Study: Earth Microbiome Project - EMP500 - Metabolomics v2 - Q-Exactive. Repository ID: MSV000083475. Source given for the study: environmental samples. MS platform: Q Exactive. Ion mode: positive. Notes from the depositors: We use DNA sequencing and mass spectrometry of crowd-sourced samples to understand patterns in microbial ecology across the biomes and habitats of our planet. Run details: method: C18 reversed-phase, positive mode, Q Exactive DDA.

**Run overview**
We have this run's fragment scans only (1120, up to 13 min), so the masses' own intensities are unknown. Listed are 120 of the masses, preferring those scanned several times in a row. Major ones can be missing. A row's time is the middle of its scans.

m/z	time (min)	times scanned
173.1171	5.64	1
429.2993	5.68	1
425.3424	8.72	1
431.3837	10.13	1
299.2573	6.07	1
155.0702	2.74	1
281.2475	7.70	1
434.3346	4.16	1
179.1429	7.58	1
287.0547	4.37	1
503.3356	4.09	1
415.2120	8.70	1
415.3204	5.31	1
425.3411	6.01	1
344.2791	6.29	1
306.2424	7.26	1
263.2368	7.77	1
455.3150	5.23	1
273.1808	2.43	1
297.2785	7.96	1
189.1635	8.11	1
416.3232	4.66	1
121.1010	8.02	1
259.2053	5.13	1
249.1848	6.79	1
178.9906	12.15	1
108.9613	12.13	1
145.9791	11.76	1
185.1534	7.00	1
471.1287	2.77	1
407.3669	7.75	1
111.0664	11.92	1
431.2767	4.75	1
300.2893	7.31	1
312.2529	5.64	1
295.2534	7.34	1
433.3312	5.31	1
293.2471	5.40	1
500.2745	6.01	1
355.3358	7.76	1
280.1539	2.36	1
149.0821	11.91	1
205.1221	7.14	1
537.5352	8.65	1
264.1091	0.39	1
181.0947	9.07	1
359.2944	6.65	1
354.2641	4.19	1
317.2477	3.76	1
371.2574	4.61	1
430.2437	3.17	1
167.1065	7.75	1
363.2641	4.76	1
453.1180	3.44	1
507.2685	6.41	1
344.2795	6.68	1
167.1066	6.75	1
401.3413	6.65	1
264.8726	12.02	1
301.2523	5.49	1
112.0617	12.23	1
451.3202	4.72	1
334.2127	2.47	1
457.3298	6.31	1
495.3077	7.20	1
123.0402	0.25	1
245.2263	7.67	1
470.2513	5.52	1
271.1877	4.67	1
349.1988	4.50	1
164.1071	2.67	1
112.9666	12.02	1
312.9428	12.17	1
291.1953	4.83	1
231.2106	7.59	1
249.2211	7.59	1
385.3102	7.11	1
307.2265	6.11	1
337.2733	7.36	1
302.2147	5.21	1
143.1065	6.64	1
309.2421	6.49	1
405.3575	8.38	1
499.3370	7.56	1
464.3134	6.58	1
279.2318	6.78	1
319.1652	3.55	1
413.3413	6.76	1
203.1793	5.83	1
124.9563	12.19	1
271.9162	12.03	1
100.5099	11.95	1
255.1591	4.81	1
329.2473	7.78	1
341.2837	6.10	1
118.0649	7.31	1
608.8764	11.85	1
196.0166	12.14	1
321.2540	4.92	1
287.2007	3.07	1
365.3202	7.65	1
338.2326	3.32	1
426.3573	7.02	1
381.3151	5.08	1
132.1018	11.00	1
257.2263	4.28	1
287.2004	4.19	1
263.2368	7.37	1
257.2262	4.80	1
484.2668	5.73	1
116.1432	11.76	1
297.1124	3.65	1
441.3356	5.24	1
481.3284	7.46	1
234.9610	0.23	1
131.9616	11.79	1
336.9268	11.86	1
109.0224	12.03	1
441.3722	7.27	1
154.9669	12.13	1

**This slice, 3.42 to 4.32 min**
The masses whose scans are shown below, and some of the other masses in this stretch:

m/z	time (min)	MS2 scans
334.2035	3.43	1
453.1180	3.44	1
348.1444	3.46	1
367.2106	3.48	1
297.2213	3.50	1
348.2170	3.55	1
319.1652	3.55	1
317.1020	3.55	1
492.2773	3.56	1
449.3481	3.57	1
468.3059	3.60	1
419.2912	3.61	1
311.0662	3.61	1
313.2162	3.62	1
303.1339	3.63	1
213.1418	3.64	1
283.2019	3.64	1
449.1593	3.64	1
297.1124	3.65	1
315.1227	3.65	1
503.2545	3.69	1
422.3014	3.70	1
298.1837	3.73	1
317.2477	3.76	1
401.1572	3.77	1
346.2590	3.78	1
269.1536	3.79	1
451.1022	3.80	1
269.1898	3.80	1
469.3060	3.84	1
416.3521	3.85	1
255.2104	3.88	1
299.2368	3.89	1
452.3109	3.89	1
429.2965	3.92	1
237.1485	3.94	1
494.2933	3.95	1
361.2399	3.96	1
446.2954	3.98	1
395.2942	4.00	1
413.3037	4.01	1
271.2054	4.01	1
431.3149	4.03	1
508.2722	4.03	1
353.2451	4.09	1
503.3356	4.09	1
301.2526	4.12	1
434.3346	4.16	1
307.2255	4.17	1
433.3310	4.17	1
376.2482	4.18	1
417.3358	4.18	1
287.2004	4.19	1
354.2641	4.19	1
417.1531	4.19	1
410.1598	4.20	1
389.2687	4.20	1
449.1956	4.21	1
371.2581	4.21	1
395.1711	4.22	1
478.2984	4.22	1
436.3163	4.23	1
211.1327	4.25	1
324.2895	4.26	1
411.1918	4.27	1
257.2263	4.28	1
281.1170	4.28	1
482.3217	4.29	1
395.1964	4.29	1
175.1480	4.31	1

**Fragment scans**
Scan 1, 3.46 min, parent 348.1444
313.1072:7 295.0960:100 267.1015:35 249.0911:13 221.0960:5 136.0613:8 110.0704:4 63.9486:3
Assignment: Ion C18H22NO6+, likely [M+NH4]+ of C18H18O6; structure open.
Peak formulas, by exact mass:
- 221.0960 C16H13O+
- 249.0911 C17H13O2+
- 267.1015 C17H15O3+
- 295.0960 C18H15O4+
- 313.1072 C18H17O5+

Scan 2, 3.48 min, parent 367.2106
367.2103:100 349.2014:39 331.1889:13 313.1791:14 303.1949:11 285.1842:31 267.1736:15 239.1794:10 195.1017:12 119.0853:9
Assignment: Tentative composition C20H31O6+.
Structure candidates for C20H30O6 [M+H]+, most likely first:
- Chaparrolide, CC1CC(O)C(O)C2(C)C1CC1OC(=O)CC3C(C)C(O)C(=O)C2C13C: 0.08
- CC1(C(=O)O)CCCC2(C)C3C(O)C(O)C4(CO)CC3(CCC12)CC4=O: 0.03
- none of these: 0.89
Peak formulas, by exact mass:
- 119.0853 C9H11+
- 195.1017 C11H15O3+
- 239.1794 C18H23+
- 267.1736 C19H23O+
- 285.1842 C19H25O2+
- 303.1949 C19H27O3+
- 313.1791 C20H25O3+
- 349.2014 C20H29O5+
- 367.2103 C20H31O6+ precursor

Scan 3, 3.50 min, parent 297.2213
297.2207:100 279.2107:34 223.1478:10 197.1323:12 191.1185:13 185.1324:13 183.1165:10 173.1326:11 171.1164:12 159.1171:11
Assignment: Composition C21H29O+; not identified further.
Structure candidates, most likely first:
- CC(=O)C1CCC2C3=CC=C4C=CCCC4(C)C3CCC12C as [M+H]+: 0.22
- 7-Dehydropregnenolone, CC(=O)C1CCC2C3=CC=C4CC(O)CCC4(C)C3CCC12C as [M+H-H2O]+: 0.21
- none of these: 0.57
Peak formulas, by exact mass:
- 159.1171 C12H15+
- 171.1164 C13H15+
- 173.1326 C13H17+
- 183.1165 C14H15+
- 185.1324 C14H17+
- 197.1323 C15H17+
- 223.1478 C17H19+
- 279.2107 C21H27+
- 297.2207 C21H29O+ precursor

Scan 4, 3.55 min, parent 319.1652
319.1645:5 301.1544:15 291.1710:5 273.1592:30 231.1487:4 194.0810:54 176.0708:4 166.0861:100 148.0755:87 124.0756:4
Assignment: Ion C17H23N2O4+, likely [M+H]+ of C17H22N2O4; structure open.
Peak formulas, by exact mass:
- 148.0755 C9H10NO+
- 166.0861 C9H12NO2+
- 176.0708 C10H10NO2+
- 194.0810 C10H12NO3+
- 273.1592 C16H21N2O2+
- 291.1710 C16H23N2O3+
- 301.1544 C17H21N2O3+
- 319.1645 C17H23N2O4+ precursor

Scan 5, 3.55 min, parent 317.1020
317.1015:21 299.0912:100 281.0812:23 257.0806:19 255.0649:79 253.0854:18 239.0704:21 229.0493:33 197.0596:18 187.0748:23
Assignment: Ion C17H17O6+, likely [M+H]+ of C17H16O6; structure open.
Structure candidates for C17H16O6 [M+H]+, most likely first:
- COc1cccc2c1C(=O)C1=C(CC(CC(=O)O)OC1C)C2=O: 0.06
- CC1(C)OC(CC(=O)O)CC2=C1C(=O)c1c(O)cccc1C2=O: 0.05
- Peniciphenalenin D, Cc1cc(O)c(C(=O)O)c2c1C1=C(C(=O)C2=O)C(C)(C)C(C)O1: 0.05
- Cc1ccc2c(c1O)C(=O)C1=C(CC(CC(=O)O)OC1C)C2=O: 0.04
- none of these: 0.80
Peak formulas, by exact mass:
- 187.0748 C12H11O2+
- 197.0596 C13H9O2+
- 229.0493 C13H9O4+
- 239.0704 C15H11O3+
- 253.0854 C16H13O3+
- 255.0649 C15H11O4+
- 257.0806 C15H13O4+
- 281.0812 C17H13O4+
- 299.0912 C17H15O5+
- 317.1015 C17H17O6+ precursor

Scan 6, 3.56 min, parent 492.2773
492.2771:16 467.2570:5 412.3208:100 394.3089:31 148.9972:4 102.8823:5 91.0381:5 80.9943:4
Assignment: Composition C27H42NO5S+; not identified further.
Peak formulas, by exact mass:
- 91.0381 C3H7O3+
- 412.3208 C27H42NO2+
- 492.2771 C27H42NO5S+ precursor

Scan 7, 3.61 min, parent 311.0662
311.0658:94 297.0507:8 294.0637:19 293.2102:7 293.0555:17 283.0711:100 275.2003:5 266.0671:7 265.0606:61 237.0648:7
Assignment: Ion C16H11N2O5+, likely [M+H]+ of C16H10N2O5; structure open.
Peak formulas, by exact mass:
- 237.0648 C14H9N2O2+
- 265.0606 C15H9N2O3+
- 283.0711 C15H11N2O4+
- 293.0555 C16H9N2O4+
- 294.0637 C16H10N2O4+•
- 297.0507 C15H9N2O5+
- 311.0658 C16H11N2O5+ precursor

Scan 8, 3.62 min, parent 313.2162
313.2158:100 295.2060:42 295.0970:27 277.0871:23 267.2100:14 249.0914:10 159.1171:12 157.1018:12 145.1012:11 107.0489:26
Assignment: Composition C21H29O2+; not identified further.
Structure candidates, most likely first:
- Alfadolone, CC12CC(=O)C3C(CCC4CC(O)CCC43C)C1CCC2C(=O)CO as [M+H-2H2O]+: 0.08
- Bezisterim, C#CC1(O)CCC2C3C(O)C=C4CC(O)CCC4(C)C3CCC21C as [M+H-H2O]+: 0.08
- Dehydroepiandrosterone acetate, CC(=O)OC1CCC2(C)C(=CCC3C4CCC(=O)C4(C)CCC32)C1 as [M+H-H2O]+: 0.06
- 11alpha,12alpha-Epoxy-5beta-pregnane-3,20-dione, CC(=O)C1CCC2C3CCC4CC(=O)CCC4(C)C3C3OC3C12C as [M+H-H2O]+: 0.05
- CC12CCC3C(CCC4CC(CC(=O)O)=CCC43C)C1CCC2=O as [M+H-H2O]+: 0.04
- none of these: 0.69
Peak formulas, by exact mass:
- 107.0489 C7H7O+
- 145.1012 C11H13+
- 157.1018 C12H13+
- 159.1171 C12H15+
- 267.2100 C20H27+
- 295.2060 C21H27O+
- 313.2158 C21H29O2+ precursor

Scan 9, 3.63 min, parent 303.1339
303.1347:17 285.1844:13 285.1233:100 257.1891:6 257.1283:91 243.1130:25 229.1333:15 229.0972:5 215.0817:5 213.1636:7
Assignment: Composition C16H19N2O4+; not identified further.
Peak formulas, by exact mass:
- 215.0817 C12H11N2O2+
- 229.0972 C13H13N2O2+
- 229.1333 C14H17N2O+
- 243.1130 C14H15N2O2+
- 257.1283 C15H17N2O2+
- 285.1233 C16H17N2O3+
- 303.1347 C16H19N2O4+ precursor

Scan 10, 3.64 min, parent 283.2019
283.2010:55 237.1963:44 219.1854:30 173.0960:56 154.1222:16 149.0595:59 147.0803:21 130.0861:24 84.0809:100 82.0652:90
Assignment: Composition C15H27N2O3+; not identified further.
Peak formulas, by exact mass:
- 82.0652 C5H8N+
- 84.0809 C5H10N+
- 130.0861 C6H12NO2+
- 147.0803 C10H11O+
- 149.0595 C9H9O2+
- 154.1222 C9H16NO+
- 173.0960 C12H13O+
- 219.1854 C14H23N2+
- 237.1963 C14H25N2O+
- 283.2010 C15H27N2O3+ precursor

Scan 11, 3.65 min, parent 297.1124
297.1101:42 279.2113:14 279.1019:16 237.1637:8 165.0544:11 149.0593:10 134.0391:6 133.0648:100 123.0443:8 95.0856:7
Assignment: Composition C18H17O4+; not identified further.
Peak formulas, by exact mass:
- 95.0856 C7H11+
- 123.0443 C7H7O2+
- 133.0648 C9H9O+
- 149.0593 C9H9O2+
- 165.0544 C9H9O3+
- 279.1019 C18H15O3+
- 297.1101 C18H17O4+ precursor

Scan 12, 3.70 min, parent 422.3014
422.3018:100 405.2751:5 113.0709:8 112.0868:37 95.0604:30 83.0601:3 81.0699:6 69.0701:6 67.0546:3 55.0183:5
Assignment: Composition C23H40N3O4+; not identified further.
Peak formulas, by exact mass:
- 55.0183 C3H3O+
- 67.0546 C5H7+
- 69.0701 C5H9+
- 81.0699 C6H9+
- 83.0601 C4H7N2+
- 95.0604 C5H7N2+
- 112.0868 C5H10N3+
- 113.0709 C5H9N2O+
- 405.2751 C23H37N2O4+
- 422.3018 C23H40N3O4+ precursor

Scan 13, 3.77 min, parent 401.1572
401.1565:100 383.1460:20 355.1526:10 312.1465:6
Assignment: Composition C20H26NaO7+; not identified further.
Peak formulas, by exact mass:
- 383.1460 C20H24NaO6+
- 401.1565 C20H26NaO7+ precursor

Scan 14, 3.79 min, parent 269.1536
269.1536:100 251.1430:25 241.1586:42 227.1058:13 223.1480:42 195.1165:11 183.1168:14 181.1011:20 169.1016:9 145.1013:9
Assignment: Composition C18H21O2+; not identified further.
Peak formulas, by exact mass:
- 145.1013 C11H13+
- 169.1016 C13H13+
- 181.1011 C14H13+
- 183.1168 C14H15+
- 195.1165 C15H15+
- 223.1480 C17H19+
- 227.1058 C15H15O2+
- 241.1586 C17H21O+
- 251.1430 C18H19O+
- 269.1536 C18H21O2+ precursor

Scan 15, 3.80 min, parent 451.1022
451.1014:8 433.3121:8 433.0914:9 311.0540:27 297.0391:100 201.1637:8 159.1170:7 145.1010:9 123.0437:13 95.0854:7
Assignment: Tentative composition C24H19O9+.
Peak formulas, by exact mass:
- 123.0437 C7H7O2+
- 297.0391 C16H9O6+
- 311.0540 C17H11O6+
- 433.0914 C24H17O8+
- 451.1014 C24H19O9+ precursor

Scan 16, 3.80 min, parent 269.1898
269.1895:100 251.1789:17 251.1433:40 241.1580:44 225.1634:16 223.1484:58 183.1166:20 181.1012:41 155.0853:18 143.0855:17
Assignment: Composition C19H25O+; not identified further.
Peak formulas, by exact mass:
- 143.0855 C11H11+
- 155.0853 C12H11+
- 181.1012 C14H13+
- 183.1166 C14H15+
- 223.1484 C17H19+
- 225.1634 C17H21+
- 241.1580 C17H21O+
- 251.1789 C19H23+
- 269.1895 C19H25O+ precursor

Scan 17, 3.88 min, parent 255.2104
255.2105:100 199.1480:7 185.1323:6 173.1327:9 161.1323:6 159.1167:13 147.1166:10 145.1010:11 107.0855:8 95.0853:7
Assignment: Composition C19H27+; not identified further.
Peak formulas, by exact mass:
- 95.0853 C7H11+
- 107.0855 C8H11+
- 145.1010 C11H13+
- 147.1166 C11H15+
- 159.1167 C12H15+
- 161.1323 C12H17+
- 173.1327 C13H17+
- 185.1323 C14H17+
- 199.1480 C15H19+
- 255.2105 C19H27+ precursor

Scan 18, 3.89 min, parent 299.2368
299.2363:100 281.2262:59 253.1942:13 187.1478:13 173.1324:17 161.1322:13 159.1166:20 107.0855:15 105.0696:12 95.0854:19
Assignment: Composition C21H31O+; not identified further. Likely class: Steroids and steroid derivatives.
Peak formulas, by exact mass:
- 95.0854 C7H11+
- 105.0696 C8H9+
- 107.0855 C8H11+
- 159.1166 C12H15+
- 161.1322 C12H17+
- 173.1324 C13H17+
- 187.1478 C14H19+
- 253.1942 C19H25+
- 281.2262 C21H29+
- 299.2363 C21H31O+ precursor

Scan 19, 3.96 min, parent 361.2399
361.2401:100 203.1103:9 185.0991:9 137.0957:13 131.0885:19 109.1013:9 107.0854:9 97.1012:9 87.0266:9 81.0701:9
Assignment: Formula candidates: C19H37O4S+ 0.77. The first would be C19H36O4S as [M+H]+. If C19H37O4S+: peaks explained: 203.1103 C10H19O2S+, 185.0991 C10H17OS+, 137.0957 C9H13O+, 131.0885 C7H15S+, 109.1013 C8H13+, 107.0854 C8H11+, 97.1012 C7H13+, 87.0266 C4H7S+, 81.0701 C6H9+.

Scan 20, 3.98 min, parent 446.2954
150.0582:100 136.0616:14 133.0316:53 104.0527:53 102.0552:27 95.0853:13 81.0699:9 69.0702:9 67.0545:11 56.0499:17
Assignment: Low-mass fragments fit 136.0616 C5H6N5+, 102.0552 C4H8NO2+, 95.0853 C7H11+, 81.0699 C6H9+, 69.0702 C5H9+, 67.0545 C5H7+, 56.0499 C3H6N+.

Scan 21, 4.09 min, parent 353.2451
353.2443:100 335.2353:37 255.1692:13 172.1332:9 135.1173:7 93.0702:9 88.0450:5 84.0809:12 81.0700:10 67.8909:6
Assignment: Neutral losses: H2O to 335.2353. Low-mass fragments fit 172.1332 C9H18NO2+, 93.0702 C7H9+, 84.0809 C5H10N+, 81.0700 C6H9+. Often a marker: 84.0809 (lysine or pipecolate immonium); isomers are possible.

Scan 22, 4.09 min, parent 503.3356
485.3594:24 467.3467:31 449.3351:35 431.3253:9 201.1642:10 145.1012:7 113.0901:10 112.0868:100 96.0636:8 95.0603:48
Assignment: Tentative composition C30H47O6+. A better scan would help confirm this.

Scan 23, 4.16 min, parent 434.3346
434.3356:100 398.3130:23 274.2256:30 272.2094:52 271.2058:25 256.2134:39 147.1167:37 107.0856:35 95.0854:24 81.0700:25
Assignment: Ion C27H45O4+, likely [M+H]+ of C27H44O4; structure open. What was isolated is the M+1 isotope of that ion.

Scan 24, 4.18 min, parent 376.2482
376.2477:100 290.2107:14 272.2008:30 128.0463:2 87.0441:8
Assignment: Tentative composition C22H34NO4+.
Peak formulas, by exact mass:
- 87.0441 C4H7O2+
- 272.2008 C18H26NO+
- 290.2107 C18H28NO2+
- 376.2477 C22H34NO4+ precursor

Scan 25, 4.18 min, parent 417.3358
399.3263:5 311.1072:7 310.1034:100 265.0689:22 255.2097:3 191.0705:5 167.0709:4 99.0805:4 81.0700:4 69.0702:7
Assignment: Tentative composition C27H45O3+. Much of the strong signal is not assigned to this ion.

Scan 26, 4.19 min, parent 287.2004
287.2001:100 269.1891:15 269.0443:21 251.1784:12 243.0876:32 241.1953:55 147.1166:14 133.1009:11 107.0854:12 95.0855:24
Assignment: Composition C19H27O2+; not identified further.
Peak formulas, by exact mass:
- 95.0855 C7H11+
- 107.0854 C8H11+
- 133.1009 C10H13+
- 147.1166 C11H15+
- 241.1953 C18H25+
- 251.1784 C19H23+
- 269.1891 C19H25O+
- 287.2001 C19H27O2+ precursor

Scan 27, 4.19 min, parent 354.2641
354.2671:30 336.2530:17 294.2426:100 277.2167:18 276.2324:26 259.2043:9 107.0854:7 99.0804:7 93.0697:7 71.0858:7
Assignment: Composition C20H36NO4+; not identified further.
Peak formulas, by exact mass:
- 71.0858 C5H11+
- 93.0697 C7H9+
- 99.0804 C6H11O+
- 107.0854 C8H11+
- 276.2324 C18H30NO+
- 277.2167 C18H29O2+
- 294.2426 C18H32NO2+
- 336.2530 C20H34NO3+
- 354.2671 C20H36NO4+ precursor

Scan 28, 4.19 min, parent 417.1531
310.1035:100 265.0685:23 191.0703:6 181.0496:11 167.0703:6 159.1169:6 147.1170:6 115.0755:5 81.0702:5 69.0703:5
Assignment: Low-mass fragments fit 167.0703 C9H11O3+, 159.1169 C12H15+, 147.1170 C11H15+, 81.0702 C6H9+.

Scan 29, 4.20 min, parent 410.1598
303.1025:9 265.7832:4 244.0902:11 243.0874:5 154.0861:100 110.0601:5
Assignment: Tentative composition C23H24NO6+.
Structure candidates for C23H23NO6 [M+H]+, most likely first:
- COc1cc(NC(=O)COc2cc(C)cc3oc(=O)c4c(c23)CCC4)cc(OC)c1: 0.38
- COc1ccc(NC(=O)COc2cc(C)cc3oc(=O)c4c(c23)CCC4)c(OC)c1: 0.07
- none of these: 0.55
Peak formulas, by exact mass:
- 110.0601 C6H8NO+
- 154.0861 C8H12NO2+

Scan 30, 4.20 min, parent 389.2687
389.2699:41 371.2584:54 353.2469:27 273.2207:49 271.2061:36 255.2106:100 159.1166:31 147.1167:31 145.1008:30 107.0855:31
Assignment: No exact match. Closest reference: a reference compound, CC(C(O)CC(=O)O)C1CCC2C3C(O)CC4CC(O)CCC4(C)C3CCC12C ([M+H-H2O]+ 391.2843), shifted by -2.0157 (-H2). 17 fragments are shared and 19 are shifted. That gives C24H37O4+. The formula is firmer than the structure.
Peak formulas, by exact mass:
- 107.0855 C8H11+
- 145.1008 C11H13+
- 147.1167 C11H15+
- 159.1166 C12H15+
- 255.2106 C19H27+
- 271.2061 C19H27O+
- 273.2207 C19H29O+
- 353.2469 C24H33O2+
- 371.2584 C24H35O3+
- 389.2699 C24H37O4+ precursor

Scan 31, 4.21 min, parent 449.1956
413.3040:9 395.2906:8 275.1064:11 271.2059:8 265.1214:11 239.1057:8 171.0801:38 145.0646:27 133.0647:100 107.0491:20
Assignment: Composition C27H29O6+; not identified further.
Peak formulas, by exact mass:
- 107.0491 C7H7O+
- 133.0647 C9H9O+
- 145.0646 C10H9O+
- 171.0801 C12H11O+
- 239.1057 C16H15O2+
- 265.1214 C18H17O2+
- 275.1064 C19H15O2+

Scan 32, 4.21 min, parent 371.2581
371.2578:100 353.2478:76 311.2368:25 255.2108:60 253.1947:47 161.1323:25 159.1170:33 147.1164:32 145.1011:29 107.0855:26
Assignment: Composition C24H35O3+; not identified further.
Peak formulas, by exact mass:
- 107.0855 C8H11+
- 145.1011 C11H13+
- 147.1164 C11H15+
- 159.1170 C12H15+
- 161.1323 C12H17+
- 253.1947 C19H25+
- 255.2108 C19H27+
- 311.2368 C22H31O+
- 353.2478 C24H33O2+
- 371.2578 C24H35O3+ precursor

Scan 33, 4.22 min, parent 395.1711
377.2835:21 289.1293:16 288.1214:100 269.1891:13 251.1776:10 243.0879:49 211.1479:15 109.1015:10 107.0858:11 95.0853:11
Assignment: Formula candidates: C21H23N4O4+ 0.59. The first would be C21H22N4O4 as [M+H]+. If C21H23N4O4+: assigned ions: 289.1293 C14H17N4O3+, 243.0879 C12H11N4O2+, 211.1479 C16H19+, 109.1015 C8H13+, 107.0858 C8H11+, 95.0853 C7H11+.

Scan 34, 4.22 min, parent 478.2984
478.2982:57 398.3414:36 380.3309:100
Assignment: Tentative composition C27H44NO4S+.
Peak formulas, by exact mass:
- 380.3309 C27H42N+
- 398.3414 C27H44NO+
- 478.2982 C27H44NO4S+ precursor

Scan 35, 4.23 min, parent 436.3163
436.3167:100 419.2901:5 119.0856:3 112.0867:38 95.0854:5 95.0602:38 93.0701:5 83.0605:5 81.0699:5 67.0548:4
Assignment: Tentative composition C24H42N3O4+.
Peak formulas, by exact mass:
- 67.0548 C5H7+
- 81.0699 C6H9+
- 83.0605 C4H7N2+
- 93.0701 C7H9+
- 95.0602 C5H7N2+
- 95.0854 C7H11+
- 112.0867 C5H10N3+
- 119.0856 C9H11+
- 419.2901 C24H39N2O4+
- 436.3167 C24H42N3O4+ precursor

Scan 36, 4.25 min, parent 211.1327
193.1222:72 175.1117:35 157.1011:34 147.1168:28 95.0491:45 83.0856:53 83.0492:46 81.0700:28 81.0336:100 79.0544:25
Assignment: Composition C12H19O3+; not identified further.
Peak formulas, by exact mass:
- 79.0544 C6H7+
- 81.0336 C5H5O+
- 81.0700 C6H9+
- 83.0492 C5H7O+
- 83.0856 C6H11+
- 95.0491 C6H7O+
- 147.1168 C11H15+
- 157.1011 C12H13+
- 175.1117 C12H15O+
- 193.1222 C12H17O2+

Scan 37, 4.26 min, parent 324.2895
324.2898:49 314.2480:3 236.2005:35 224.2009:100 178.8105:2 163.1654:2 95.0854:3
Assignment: Composition C20H38NO2+; not identified further.
Structure candidates for C20H37NO2 [M+H]+, most likely first:
- 17-(4,5-dihydro-1,3-oxazol-2-yl)heptadec-8-en-6-ol, CCCCCC(O)CC=CCCCCCCCCC1=NCCO1: 0.14
- none of these: 0.86
Peak formulas, by exact mass:
- 224.2009 C14H26NO+
- 236.2005 C15H26NO+
- 324.2898 C20H38NO2+ precursor

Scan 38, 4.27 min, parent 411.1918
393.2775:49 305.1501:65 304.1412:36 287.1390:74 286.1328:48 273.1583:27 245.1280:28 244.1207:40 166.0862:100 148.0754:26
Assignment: Tentative composition C23H27N2O5+.
Peak formulas, by exact mass:
- 148.0754 C9H10NO+
- 166.0862 C9H12NO2+
- 244.1207 C14H16N2O2+•
- 245.1280 C14H17N2O2+
- 287.1390 C16H19N2O3+
- 304.1412 C16H20N2O4+•
- 305.1501 C16H21N2O4+

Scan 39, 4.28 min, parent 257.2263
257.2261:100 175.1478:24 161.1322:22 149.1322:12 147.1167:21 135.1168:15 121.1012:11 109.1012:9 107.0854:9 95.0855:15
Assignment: Composition C19H29+; not identified further.
Structure candidates, most likely first:
- Androstane-3,17-diol, CC12CCC3C(CCC4CC(O)CCC43C)C1CCC2O as [M+H-2H2O]+: 0.12
- CC12CCCC1C1CC=C3CC(O)CCC3(C)C1CC2 as [M+H-H2O]+: 0.09
- CC12CCCC=C1CCC1C2CCC2(C)C(O)CCC12 as [M+H-H2O]+: 0.09
- none of these: 0.70
Peak formulas, by exact mass:
- 95.0855 C7H11+
- 107.0854 C8H11+
- 109.1012 C8H13+
- 147.1167 C11H15+
- 149.1322 C11H17+
- 161.1322 C12H17+
- 175.1478 C13H19+
- 257.2261 C19H29+ precursor

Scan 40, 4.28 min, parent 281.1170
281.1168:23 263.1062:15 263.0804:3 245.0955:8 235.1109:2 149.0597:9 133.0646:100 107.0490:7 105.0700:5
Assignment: Composition C18H17O3+; not identified further.
Peak formulas, by exact mass:
- 105.0700 C8H9+
- 107.0490 C7H7O+
- 133.0646 C9H9O+
- 149.0597 C9H9O2+
- 245.0955 C18H13O+
- 263.1062 C18H15O2+
- 281.1168 C18H17O3+ precursor

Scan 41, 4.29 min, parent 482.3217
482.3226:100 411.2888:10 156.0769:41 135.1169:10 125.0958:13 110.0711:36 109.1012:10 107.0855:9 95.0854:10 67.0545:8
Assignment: Formula candidates: C25H44N3O6+ 0.80. The first would be C25H43N3O6 as [M+H]+. If C25H44N3O6+: assigned ions: 156.0769 C6H10N3O2+, 125.0958 C8H13O+, 110.0711 C5H8N3+, 109.1012 C8H13+, 107.0855 C8H11+, 95.0854 C7H11+, 67.0545 C5H7+.

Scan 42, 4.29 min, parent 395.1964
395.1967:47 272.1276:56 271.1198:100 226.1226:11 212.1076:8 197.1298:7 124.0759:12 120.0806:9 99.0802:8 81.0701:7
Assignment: Tentative composition C23H27N2O4+.
Peak formulas, by exact mass:
- 81.0701 C6H9+
- 99.0802 C6H11O+
- 120.0806 C8H10N+
- 124.0759 C7H10NO+
- 212.1076 C14H14NO+
- 226.1226 C15H16NO+
- 271.1198 C16H17NO3+•
- 272.1276 C16H18NO3+
- 395.1967 C23H27N2O4+ precursor

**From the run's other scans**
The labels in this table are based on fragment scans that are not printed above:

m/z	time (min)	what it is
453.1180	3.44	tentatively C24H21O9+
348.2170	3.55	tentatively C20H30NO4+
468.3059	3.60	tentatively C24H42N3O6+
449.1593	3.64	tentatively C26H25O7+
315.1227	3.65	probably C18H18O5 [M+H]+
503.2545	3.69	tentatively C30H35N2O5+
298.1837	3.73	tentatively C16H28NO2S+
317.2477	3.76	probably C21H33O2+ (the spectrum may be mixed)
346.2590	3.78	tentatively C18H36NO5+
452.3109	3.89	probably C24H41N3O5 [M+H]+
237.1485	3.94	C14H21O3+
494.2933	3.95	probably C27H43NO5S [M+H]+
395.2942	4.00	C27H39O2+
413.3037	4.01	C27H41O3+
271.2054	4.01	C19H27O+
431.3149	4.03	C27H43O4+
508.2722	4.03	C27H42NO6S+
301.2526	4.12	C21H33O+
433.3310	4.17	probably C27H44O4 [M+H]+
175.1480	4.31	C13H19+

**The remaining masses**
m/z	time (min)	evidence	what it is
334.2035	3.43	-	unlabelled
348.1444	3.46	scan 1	probably C18H18O6 [M+NH4]+
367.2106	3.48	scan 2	tentatively C20H31O6+
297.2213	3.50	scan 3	C21H29O+
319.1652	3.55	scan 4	probably C17H22N2O4 [M+H]+
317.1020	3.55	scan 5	probably C17H16O6 [M+H]+
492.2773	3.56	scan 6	C27H42NO5S+
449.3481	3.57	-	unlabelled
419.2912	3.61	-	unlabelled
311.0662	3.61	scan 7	probably C16H10N2O5 [M+H]+
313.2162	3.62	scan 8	C21H29O2+
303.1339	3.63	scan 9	C16H19N2O4+
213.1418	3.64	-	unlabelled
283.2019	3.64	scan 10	C15H27N2O3+
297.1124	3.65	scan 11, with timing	probably [M+H-H2O]+ of the molecule that gives 315.1227 (C18H18O5)
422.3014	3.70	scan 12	C23H40N3O4+
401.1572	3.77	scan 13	C20H26NaO7+
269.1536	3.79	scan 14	C18H21O2+
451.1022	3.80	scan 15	tentatively C24H19O9+
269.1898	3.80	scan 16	C19H25O+
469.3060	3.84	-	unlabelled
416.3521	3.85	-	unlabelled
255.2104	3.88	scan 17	C19H27+
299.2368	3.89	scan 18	C21H31O+
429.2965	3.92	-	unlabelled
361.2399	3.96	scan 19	unlabelled
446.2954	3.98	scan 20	unlabelled
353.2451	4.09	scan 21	unlabelled
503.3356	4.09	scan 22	tentatively C30H47O6+
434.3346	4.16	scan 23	perhaps an isotope peak of C27H45O4+
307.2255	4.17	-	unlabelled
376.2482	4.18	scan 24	tentatively C22H34NO4+
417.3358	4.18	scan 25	tentatively C27H45O3+ (the spectrum may be mixed)
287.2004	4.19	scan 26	C19H27O2+
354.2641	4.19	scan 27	C20H36NO4+
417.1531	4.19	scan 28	unlabelled
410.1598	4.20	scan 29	tentatively C23H24NO6+
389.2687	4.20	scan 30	C24H37O4+
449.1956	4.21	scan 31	C27H29O6+
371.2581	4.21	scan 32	C24H35O3+
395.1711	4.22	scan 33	unlabelled
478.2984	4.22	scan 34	tentatively C27H44NO4S+
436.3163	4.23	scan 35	tentatively C24H42N3O4+
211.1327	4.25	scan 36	C12H19O3+
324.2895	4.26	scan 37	C20H38NO2+
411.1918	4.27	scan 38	tentatively C23H27N2O5+
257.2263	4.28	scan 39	C19H29+
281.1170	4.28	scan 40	C18H17O3+
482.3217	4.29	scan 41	unlabelled
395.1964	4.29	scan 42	tentatively C23H27N2O4+

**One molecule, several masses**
- At 3.65 min, 2 masses probably come from one molecule, C18H18O5: 315.1227 [M+H]+ and 297.1124 [M+H-H2O]+.